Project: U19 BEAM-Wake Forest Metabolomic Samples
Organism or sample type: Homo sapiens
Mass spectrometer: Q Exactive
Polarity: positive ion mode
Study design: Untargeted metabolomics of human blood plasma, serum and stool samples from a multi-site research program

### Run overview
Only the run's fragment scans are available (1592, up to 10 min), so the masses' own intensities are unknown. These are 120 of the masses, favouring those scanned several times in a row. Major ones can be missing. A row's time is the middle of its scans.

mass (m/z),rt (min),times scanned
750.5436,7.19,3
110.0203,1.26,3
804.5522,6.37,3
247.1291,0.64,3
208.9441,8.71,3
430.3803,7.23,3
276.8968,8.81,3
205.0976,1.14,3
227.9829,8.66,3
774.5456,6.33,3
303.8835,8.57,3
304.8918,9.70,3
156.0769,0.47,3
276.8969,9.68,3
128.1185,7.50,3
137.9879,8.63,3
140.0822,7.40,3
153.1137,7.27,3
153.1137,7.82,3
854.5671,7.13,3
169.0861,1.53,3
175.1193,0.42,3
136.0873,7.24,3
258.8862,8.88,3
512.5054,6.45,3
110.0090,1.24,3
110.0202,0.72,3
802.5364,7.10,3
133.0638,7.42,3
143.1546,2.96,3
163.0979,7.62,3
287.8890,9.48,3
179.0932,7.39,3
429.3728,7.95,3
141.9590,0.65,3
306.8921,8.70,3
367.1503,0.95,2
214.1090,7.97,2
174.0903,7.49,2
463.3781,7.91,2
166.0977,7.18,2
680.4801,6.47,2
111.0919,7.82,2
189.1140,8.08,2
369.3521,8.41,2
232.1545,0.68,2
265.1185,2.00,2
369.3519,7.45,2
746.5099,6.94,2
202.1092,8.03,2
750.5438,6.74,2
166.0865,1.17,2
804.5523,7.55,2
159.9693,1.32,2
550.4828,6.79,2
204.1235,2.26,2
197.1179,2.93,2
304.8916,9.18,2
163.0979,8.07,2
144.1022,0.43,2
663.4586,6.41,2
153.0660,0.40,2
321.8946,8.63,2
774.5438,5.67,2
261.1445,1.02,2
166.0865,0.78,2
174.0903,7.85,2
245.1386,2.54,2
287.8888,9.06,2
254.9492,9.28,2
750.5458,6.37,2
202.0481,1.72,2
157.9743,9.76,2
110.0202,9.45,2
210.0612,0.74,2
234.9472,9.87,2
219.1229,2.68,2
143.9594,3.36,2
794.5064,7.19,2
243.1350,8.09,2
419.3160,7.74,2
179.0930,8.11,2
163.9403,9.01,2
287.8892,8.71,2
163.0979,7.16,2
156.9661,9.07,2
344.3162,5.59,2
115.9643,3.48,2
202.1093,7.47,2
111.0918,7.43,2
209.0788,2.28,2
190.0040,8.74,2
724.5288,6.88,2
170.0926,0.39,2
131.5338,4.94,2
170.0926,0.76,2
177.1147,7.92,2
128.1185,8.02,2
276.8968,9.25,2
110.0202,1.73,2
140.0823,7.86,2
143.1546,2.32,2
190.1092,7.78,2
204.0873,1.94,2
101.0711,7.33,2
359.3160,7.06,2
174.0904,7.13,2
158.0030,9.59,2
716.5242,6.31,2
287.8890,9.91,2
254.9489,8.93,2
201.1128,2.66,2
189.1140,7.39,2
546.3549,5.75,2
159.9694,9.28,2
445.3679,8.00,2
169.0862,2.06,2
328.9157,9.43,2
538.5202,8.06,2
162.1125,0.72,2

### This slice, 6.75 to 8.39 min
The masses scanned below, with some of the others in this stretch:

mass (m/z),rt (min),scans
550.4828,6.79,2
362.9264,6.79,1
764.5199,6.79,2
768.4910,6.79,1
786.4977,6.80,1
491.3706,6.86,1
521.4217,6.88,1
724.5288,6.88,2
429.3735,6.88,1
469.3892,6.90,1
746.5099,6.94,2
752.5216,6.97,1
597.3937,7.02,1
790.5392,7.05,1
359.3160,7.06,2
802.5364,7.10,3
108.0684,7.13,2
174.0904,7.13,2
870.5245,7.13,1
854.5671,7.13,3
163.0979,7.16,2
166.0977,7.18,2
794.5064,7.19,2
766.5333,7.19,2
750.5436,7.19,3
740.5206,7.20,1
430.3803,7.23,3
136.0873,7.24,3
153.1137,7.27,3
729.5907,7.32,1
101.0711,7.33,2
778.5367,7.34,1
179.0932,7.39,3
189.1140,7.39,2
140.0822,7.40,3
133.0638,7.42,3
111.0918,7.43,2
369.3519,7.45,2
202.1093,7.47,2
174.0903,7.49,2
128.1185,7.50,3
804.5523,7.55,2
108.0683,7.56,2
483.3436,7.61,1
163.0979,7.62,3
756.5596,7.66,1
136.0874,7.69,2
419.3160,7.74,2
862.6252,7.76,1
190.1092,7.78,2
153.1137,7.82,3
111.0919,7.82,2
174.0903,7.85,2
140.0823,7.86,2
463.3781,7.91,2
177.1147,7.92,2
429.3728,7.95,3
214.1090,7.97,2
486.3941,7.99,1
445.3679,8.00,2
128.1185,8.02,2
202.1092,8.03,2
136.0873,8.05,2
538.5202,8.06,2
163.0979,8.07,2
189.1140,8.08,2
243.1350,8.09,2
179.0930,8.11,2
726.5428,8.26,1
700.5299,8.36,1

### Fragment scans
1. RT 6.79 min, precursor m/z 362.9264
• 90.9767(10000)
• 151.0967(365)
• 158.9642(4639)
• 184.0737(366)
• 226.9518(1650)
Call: Likely salt cluster ion.

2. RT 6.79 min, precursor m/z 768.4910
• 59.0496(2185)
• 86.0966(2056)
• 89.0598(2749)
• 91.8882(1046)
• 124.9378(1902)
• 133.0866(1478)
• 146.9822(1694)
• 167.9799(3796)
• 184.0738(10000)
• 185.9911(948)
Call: Fragments with one fitting formula: 133.0866 C6H13O3+, 89.0598 C4H9O2+, 86.0966 C5H12N+, 59.0496 C3H7O+. Formula: undetermined. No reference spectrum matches.

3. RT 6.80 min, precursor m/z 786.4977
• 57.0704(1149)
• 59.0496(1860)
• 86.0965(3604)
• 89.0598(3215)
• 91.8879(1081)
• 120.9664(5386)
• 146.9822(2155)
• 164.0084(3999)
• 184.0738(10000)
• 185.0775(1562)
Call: Fragments with one fitting formula: 89.0598 C4H9O2+, 86.0965 C5H12N+, 59.0496 C3H7O+, 57.0704 C4H9+. Formula: undetermined. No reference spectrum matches.

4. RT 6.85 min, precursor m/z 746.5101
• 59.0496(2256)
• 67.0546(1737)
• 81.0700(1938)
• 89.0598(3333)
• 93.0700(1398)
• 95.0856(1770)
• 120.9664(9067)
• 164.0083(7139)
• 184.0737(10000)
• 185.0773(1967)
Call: Ion formula probably C41H74NNaO7P+. Class: Glycerophospholipids.
Annotated peaks: 164.0083 C2H8NNaO4P+; 95.0856 C7H11+; 93.0700 C7H9+; 81.0700 C6H9+; 67.0546 C5H7+; 59.0496 C3H7O+

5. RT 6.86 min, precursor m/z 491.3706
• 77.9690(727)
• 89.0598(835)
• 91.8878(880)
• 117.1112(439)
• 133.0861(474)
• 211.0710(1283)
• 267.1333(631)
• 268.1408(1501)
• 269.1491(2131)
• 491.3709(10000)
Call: Fragments with one fitting formula: 133.0861 C6H13O3+, 89.0598 C4H9O2+. Formula: undetermined. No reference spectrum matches.

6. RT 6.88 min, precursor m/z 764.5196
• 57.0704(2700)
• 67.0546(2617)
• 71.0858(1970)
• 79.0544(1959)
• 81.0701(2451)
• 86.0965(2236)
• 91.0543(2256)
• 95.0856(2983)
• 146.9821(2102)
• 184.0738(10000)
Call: Ion formula C43H75NO8P+; adduct and structure open. Class: Glycerophospholipids.
Annotated peaks: 184.0738 C5H15NO4P+; 95.0856 C7H11+; 91.0543 C7H7+; 86.0965 C5H12N+; 81.0701 C6H9+; 79.0544 C6H7+; 71.0858 C5H11+; 67.0546 C5H7+; 57.0704 C4H9+

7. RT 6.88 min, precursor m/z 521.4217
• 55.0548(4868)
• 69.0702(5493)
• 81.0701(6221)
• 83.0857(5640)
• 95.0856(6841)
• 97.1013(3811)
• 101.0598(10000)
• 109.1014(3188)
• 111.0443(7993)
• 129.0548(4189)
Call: Ion formula probably C32H57O5+. A better scan would help confirm this.
Annotated peaks: 129.0548 C6H9O3+; 111.0443 C6H7O2+; 109.1014 C8H13+; 101.0598 C5H9O2+; 97.1013 C7H13+; 95.0856 C7H11+; 83.0857 C6H11+; 81.0701 C6H9+; 69.0702 C5H9+; 55.0548 C4H7+

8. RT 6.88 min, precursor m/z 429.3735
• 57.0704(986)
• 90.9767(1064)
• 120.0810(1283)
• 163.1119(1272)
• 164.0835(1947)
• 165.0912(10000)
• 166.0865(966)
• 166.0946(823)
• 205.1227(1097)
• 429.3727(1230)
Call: Formula candidates: C29H49O2+, score 0.58. If C29H49O2+: assigned product ions: 205.1227 C13H17O2+, 165.0912 C10H13O2+, 163.1119 C11H15O+, 57.0704 C4H9+. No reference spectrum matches.

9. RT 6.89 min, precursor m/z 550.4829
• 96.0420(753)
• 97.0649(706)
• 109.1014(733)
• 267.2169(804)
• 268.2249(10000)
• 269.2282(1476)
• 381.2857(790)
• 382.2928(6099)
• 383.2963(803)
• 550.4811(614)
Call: Fragments with one fitting formula: 109.1014 C8H13+, 97.0649 C6H9O+. Formula: undetermined. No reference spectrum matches.

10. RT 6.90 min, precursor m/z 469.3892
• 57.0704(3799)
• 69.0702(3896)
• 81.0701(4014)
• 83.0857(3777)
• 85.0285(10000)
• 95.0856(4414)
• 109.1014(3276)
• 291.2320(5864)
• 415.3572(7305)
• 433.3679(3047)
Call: Ion formula probably C28H53O5+. This ion alone may not settle the call.
Annotated peaks: 433.3679 C28H49O3+ (loss of 2 H2O); 415.3572 C28H47O2+ (loss of 3 H2O); 109.1014 C8H13+; 95.0856 C7H11+; 85.0285 C4H5O2+; 83.0857 C6H11+; 81.0701 C6H9+; 69.0702 C5H9+; 57.0704 C4H9+

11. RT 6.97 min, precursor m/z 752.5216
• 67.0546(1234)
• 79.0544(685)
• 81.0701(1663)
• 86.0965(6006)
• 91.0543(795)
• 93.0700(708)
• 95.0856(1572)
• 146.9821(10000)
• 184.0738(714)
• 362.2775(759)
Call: Probably PC 32:2, C40H76NO8P, as [M+Na]+.
Annotated peaks: 146.9821 C2H5NaO4P+; 95.0856 C7H11+; 93.0700 C7H9+; 91.0543 C7H7+; 86.0965 C5H12N+; 81.0701 C6H9+; 79.0544 C6H7+; 67.0546 C5H7+

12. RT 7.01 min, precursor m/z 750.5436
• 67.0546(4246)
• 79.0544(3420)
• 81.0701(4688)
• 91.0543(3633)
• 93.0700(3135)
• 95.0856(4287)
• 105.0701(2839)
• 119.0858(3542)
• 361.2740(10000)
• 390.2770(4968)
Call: Ion formula C43H77NO7P+; adduct and structure open. Class: Glycerophospholipids.
Annotated peaks: 390.2770 C20H41NO4P+; 361.2740 C23H37O3+; 119.0858 C9H11+; 105.0701 C8H9+; 95.0856 C7H11+; 93.0700 C7H9+; 91.0543 C7H7+; 81.0701 C6H9+; 79.0544 C6H7+; 67.0546 C5H7+

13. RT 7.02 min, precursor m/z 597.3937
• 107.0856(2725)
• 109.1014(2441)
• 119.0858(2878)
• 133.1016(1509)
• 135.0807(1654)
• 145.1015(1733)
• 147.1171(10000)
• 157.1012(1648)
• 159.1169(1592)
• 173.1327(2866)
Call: Ion formula C40H53O4+; adduct and structure open. Class: Prenol lipids.
Annotated peaks: 173.1327 C13H17+; 159.1169 C12H15+; 157.1012 C12H13+; 147.1171 C11H15+; 145.1015 C11H13+; 135.0807 C9H11O+; 133.1016 C10H13+; 119.0858 C9H11+; 109.1014 C8H13+; 107.0856 C8H11+

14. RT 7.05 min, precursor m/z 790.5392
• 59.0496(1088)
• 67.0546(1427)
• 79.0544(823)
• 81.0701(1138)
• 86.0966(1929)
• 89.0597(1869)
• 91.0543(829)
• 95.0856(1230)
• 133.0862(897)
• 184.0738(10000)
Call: Ion formula probably C45H77NO8P+.
Annotated peaks: 184.0738 C5H15NO4P+; 95.0856 C7H11+; 91.0543 C7H7+; 86.0966 C5H12N+; 81.0701 C6H9+; 79.0544 C6H7+; 67.0546 C5H7+; 59.0496 C3H7O+

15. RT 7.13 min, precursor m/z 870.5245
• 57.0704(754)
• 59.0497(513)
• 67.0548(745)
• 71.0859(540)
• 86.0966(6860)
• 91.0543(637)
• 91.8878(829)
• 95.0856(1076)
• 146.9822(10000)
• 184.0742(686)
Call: Fragments with one fitting formula: 95.0856 C7H11+, 91.0543 C7H7+, 86.0966 C5H12N+, 71.0859 C5H11+, 67.0548 C5H7+, 59.0497 C3H7O+, 57.0704 C4H9+. Formula: undetermined. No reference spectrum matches.

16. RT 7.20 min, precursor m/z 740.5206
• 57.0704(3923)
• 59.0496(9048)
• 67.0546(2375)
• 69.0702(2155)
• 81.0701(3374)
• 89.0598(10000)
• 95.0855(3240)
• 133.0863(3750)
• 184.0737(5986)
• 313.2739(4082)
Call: Formula only (level 4): ion C41H75NO8P+; adduct uncertain.
Annotated peaks: 313.2739 C19H37O3+; 184.0737 C5H15NO4P+; 95.0855 C7H11+; 81.0701 C6H9+; 69.0702 C5H9+; 67.0546 C5H7+; 59.0496 C3H7O+; 57.0704 C4H9+

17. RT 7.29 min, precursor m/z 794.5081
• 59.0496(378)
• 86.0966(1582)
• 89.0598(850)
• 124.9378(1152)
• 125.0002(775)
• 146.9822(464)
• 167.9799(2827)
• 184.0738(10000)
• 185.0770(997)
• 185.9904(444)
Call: Fragments with one fitting formula: 89.0598 C4H9O2+, 86.0966 C5H12N+. Formula: undetermined. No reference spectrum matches.

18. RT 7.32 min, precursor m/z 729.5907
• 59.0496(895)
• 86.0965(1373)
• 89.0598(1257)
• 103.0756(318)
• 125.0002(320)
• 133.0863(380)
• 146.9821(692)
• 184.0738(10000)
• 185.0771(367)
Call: Lipid SM 36:2;O2 (C41H81N2O6P, [M+H]+); chains and positions are not fixed.
Annotated peaks: 184.0738 C5H15NO4P+; 86.0965 C5H12N+; 59.0496 C3H7O+

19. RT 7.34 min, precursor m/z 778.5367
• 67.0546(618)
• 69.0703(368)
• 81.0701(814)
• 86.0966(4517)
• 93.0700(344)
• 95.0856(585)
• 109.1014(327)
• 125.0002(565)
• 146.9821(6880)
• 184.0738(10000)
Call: Ion formula C42H78NNaO8P+; adduct and structure open. Class: Glycerophospholipids.
Annotated peaks: 146.9821 C2H5NaO4P+; 95.0856 C7H11+; 86.0966 C5H12N+; 81.0701 C6H9+; 67.0546 C5H7+

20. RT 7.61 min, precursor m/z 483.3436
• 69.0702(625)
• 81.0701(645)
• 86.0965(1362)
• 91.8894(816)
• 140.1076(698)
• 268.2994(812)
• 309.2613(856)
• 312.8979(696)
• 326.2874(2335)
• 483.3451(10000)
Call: Ion formula probably C26H47N2O6+. This spectrum alone may not be enough to confirm it.

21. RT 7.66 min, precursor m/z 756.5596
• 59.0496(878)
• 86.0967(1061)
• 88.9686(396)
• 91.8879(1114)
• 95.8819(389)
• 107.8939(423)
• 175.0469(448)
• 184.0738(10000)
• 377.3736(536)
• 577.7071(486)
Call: Fragments with one fitting formula: 86.0967 C5H12N+, 59.0496 C3H7O+. Formula: undetermined. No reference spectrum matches.

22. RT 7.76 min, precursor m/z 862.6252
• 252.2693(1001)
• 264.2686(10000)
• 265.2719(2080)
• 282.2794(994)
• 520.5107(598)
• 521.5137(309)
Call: C46H87NO13, [M+H]+: Hex2Cer 18:1;O2/16:0 or an isomer (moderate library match). Belongs to dihexosylceramide.
Annotated peaks: 520.5107 C34H66NO2+; 282.2794 C18H36NO+; 264.2686 C18H34N+; 252.2693 C17H34N+

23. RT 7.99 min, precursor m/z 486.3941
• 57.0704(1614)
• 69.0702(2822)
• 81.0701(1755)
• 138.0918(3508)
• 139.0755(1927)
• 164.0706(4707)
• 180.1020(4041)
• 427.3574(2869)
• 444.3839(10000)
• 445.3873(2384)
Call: Ion formula C31H52NO3+; adduct and structure open.
Annotated peaks: 444.3839 C29H50NO2+ (loss of C2H2O); 427.3574 C29H47O2+ (loss of C2H5NO); 180.1020 C10H14NO2+; 164.0706 C9H10NO2+; 139.0755 C8H11O2+; 138.0918 C8H12NO+; 81.0701 C6H9+; 69.0702 C5H9+; 57.0704 C4H9+

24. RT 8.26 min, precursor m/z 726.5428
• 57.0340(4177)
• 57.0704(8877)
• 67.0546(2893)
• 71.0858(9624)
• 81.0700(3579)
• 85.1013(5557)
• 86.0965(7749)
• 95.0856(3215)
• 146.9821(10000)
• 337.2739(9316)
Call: Fragments with one fitting formula: 95.0856 C7H11+, 86.0965 C5H12N+, 85.1013 C6H13+, 81.0700 C6H9+, 71.0858 C5H11+, 67.0546 C5H7+, 57.0704 C4H9+, 57.0340 C3H5O+. Formula: undetermined. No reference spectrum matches.

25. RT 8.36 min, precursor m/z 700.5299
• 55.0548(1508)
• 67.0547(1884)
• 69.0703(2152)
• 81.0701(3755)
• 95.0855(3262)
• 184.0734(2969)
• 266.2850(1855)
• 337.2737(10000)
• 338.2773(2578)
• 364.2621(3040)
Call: Ion formula C39H75NO7P+; adduct and structure open. Class: Glycerophospholipids.
Annotated peaks: 364.2621 C18H39NO4P+; 337.2737 C21H37O3+; 266.2850 C18H36N+; 184.0734 C5H15NO4P+; 95.0855 C7H11+; 81.0701 C6H9+; 69.0703 C5H9+; 67.0547 C5H7+; 55.0548 C4H7+

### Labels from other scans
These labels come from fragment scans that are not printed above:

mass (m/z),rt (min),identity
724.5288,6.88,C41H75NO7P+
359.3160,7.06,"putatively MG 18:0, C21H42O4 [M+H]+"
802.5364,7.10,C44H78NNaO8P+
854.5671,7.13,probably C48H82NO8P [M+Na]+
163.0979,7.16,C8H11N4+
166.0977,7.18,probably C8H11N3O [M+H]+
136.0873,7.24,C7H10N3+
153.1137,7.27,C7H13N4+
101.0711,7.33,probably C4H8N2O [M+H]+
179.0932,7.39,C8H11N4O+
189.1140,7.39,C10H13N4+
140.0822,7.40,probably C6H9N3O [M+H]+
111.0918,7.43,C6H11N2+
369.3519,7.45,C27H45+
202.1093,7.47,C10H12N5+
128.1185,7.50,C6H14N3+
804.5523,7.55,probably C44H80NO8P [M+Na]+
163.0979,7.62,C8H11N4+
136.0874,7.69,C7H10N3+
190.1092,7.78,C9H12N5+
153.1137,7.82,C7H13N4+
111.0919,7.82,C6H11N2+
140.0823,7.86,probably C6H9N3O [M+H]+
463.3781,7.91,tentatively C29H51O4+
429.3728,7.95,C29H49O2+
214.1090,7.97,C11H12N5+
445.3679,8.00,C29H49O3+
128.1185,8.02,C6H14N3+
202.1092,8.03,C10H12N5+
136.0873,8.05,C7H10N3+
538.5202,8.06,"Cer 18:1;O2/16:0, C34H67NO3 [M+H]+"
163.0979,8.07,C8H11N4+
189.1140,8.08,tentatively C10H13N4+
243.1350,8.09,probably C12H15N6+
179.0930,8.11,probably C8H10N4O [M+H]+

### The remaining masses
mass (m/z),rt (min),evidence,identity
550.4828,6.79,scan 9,unknown
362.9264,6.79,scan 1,probably a salt cluster ion
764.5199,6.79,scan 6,C43H75NO8P+
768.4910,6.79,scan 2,unknown
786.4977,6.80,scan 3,unknown
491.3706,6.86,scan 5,unknown
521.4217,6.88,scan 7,tentatively C32H57O5+
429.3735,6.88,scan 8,unknown
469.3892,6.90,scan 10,tentatively C28H53O5+
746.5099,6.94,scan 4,tentatively C41H74NNaO7P+
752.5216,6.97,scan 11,"likely PC 32:2, C40H76NO8P [M+Na]+"
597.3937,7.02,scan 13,C40H53O4+
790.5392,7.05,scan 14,tentatively C45H77NO8P+
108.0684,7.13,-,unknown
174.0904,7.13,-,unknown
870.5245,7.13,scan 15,unknown
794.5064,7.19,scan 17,unknown
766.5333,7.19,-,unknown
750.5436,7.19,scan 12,C43H77NO7P+
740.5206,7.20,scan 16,C41H75NO8P+
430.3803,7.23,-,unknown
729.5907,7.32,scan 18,"SM 36:2;O2, C41H81N2O6P [M+H]+"
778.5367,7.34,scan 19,C42H78NNaO8P+
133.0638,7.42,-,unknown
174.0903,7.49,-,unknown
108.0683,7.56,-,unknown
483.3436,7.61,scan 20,tentatively C26H47N2O6+
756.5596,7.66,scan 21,unknown
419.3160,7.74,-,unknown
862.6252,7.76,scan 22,"tentatively Hex2Cer 18:1;O2/16:0 or an isomer, C46H87NO13 [M+H]+"
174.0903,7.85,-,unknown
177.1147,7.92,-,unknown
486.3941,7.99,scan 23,C31H52NO3+
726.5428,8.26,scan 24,unknown
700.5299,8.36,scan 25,C39H75NO7P+